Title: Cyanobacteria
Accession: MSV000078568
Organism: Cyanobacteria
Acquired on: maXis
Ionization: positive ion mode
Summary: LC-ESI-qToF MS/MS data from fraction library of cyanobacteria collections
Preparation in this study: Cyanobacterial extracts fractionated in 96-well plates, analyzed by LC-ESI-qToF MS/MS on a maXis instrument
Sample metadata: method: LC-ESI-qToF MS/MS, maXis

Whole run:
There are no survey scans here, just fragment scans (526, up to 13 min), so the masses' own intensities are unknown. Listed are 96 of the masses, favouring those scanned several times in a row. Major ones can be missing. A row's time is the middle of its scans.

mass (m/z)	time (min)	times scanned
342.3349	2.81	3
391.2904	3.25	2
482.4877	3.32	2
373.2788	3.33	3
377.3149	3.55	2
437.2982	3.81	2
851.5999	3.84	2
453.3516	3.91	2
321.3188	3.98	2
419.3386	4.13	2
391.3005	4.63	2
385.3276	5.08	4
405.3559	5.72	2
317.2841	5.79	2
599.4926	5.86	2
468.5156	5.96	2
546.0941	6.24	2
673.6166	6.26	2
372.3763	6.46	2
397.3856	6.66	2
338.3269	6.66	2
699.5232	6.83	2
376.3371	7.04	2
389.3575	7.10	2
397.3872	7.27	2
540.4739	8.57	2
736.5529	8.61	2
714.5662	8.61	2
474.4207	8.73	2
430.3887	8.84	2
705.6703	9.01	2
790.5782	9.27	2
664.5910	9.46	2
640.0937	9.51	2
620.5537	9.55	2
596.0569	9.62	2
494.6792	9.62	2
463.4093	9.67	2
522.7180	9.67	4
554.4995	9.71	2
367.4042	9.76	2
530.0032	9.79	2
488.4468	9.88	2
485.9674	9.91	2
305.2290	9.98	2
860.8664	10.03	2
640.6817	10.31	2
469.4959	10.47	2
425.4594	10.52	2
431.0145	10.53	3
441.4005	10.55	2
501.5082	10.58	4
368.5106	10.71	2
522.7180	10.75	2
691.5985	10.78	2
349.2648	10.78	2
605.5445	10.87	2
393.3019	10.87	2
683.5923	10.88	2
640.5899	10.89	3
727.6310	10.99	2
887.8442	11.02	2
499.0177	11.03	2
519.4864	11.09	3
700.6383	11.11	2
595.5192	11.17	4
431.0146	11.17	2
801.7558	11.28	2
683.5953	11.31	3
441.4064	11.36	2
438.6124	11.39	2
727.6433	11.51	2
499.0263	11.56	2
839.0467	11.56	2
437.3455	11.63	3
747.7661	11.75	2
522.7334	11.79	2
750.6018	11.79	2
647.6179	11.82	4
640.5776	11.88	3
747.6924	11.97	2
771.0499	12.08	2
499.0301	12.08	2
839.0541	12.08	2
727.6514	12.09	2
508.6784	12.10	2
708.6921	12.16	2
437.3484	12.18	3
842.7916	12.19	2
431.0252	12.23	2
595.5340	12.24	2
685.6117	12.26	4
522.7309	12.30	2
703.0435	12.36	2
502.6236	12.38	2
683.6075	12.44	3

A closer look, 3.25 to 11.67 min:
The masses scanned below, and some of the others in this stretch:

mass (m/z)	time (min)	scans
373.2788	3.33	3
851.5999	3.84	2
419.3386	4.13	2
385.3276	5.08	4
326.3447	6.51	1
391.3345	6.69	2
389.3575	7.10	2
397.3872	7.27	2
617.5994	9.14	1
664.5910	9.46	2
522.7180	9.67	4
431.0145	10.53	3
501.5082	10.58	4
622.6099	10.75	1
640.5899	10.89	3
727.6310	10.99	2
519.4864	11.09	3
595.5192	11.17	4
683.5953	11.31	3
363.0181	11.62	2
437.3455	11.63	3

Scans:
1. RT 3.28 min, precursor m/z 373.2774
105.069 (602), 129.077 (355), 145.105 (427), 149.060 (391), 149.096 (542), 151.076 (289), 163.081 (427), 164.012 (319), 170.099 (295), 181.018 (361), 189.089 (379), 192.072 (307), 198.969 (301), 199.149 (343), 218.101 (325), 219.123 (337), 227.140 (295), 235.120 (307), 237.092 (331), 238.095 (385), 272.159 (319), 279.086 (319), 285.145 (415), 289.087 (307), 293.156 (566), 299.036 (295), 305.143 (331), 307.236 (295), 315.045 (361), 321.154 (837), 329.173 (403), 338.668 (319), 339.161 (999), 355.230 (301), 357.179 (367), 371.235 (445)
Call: Ion formula probably C24H37O3+. This scan alone may not settle the call.

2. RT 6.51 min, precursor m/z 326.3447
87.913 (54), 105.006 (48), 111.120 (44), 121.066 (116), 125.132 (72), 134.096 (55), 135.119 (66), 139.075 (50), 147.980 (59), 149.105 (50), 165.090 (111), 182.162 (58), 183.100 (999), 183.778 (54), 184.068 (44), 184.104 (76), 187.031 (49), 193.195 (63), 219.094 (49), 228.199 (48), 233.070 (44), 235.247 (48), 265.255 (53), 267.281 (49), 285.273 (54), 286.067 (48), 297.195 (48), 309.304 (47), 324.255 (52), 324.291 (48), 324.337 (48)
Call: Ion formula probably C21H44NO+. This scan alone may not settle the call. Much of the strong signal is not assigned to this ion.

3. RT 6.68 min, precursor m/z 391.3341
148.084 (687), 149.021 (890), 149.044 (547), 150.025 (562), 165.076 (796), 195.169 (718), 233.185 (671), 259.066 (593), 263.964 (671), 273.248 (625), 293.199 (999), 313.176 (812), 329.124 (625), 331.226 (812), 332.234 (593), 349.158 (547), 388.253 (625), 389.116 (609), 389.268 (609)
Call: Ion formula probably C27H44Na+. This ion alone may not settle the call.

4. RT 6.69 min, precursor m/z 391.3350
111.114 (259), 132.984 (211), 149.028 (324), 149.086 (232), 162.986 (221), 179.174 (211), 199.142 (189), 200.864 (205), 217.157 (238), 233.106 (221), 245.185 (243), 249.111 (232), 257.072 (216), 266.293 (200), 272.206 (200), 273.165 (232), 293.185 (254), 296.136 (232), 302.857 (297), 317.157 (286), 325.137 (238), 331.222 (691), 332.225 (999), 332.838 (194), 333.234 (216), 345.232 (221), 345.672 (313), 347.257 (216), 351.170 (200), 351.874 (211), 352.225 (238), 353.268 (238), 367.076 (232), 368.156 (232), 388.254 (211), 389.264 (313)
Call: Ion formula probably C27H44Na+. This ion alone may not settle the call.

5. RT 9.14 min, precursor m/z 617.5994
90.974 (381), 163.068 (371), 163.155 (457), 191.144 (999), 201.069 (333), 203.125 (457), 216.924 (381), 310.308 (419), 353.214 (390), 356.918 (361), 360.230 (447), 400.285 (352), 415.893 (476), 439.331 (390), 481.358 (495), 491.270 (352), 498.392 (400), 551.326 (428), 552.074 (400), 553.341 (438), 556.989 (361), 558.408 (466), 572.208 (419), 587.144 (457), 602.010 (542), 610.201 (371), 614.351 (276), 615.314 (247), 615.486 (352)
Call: Ion formula probably C38H78N2NaO2+. This ion alone may not settle the call.

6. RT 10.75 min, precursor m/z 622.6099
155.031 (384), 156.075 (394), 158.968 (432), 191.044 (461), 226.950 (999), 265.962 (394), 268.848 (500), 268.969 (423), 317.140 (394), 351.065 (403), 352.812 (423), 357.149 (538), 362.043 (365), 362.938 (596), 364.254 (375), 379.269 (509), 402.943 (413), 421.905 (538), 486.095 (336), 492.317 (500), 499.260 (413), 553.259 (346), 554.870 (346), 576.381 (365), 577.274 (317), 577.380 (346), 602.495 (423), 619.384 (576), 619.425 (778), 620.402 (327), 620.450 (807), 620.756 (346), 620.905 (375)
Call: Ion formula probably C40H80NO3+. This scan alone may not settle the call. Much of the strong signal is not assigned to this ion.

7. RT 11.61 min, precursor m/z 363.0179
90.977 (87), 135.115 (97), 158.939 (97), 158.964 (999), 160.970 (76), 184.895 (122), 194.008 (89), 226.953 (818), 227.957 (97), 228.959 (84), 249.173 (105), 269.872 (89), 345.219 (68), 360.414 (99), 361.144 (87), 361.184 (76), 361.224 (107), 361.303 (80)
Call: Likely inorganic or metal-containing ion. (p = 0.80)

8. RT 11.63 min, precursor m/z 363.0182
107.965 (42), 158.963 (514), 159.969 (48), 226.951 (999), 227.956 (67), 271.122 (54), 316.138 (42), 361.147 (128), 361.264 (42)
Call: Likely inorganic or metal-containing ion. (p = 0.80)

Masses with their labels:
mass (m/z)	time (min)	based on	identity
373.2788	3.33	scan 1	tentatively C24H37O3+
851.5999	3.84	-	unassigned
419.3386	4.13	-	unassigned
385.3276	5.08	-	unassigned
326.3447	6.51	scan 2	tentatively C21H44NO+ (the spectrum may be mixed)
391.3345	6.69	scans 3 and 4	tentatively C27H44Na+
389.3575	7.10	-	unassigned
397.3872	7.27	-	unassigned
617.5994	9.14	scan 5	tentatively C38H78N2NaO2+
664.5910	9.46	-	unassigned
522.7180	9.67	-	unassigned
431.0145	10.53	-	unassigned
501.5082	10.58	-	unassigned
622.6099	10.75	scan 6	tentatively C40H80NO3+ (the spectrum may be mixed)
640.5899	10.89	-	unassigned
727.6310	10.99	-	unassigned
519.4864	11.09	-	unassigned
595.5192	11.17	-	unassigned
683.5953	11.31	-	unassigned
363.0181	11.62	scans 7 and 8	probably an inorganic or metal-containing ion
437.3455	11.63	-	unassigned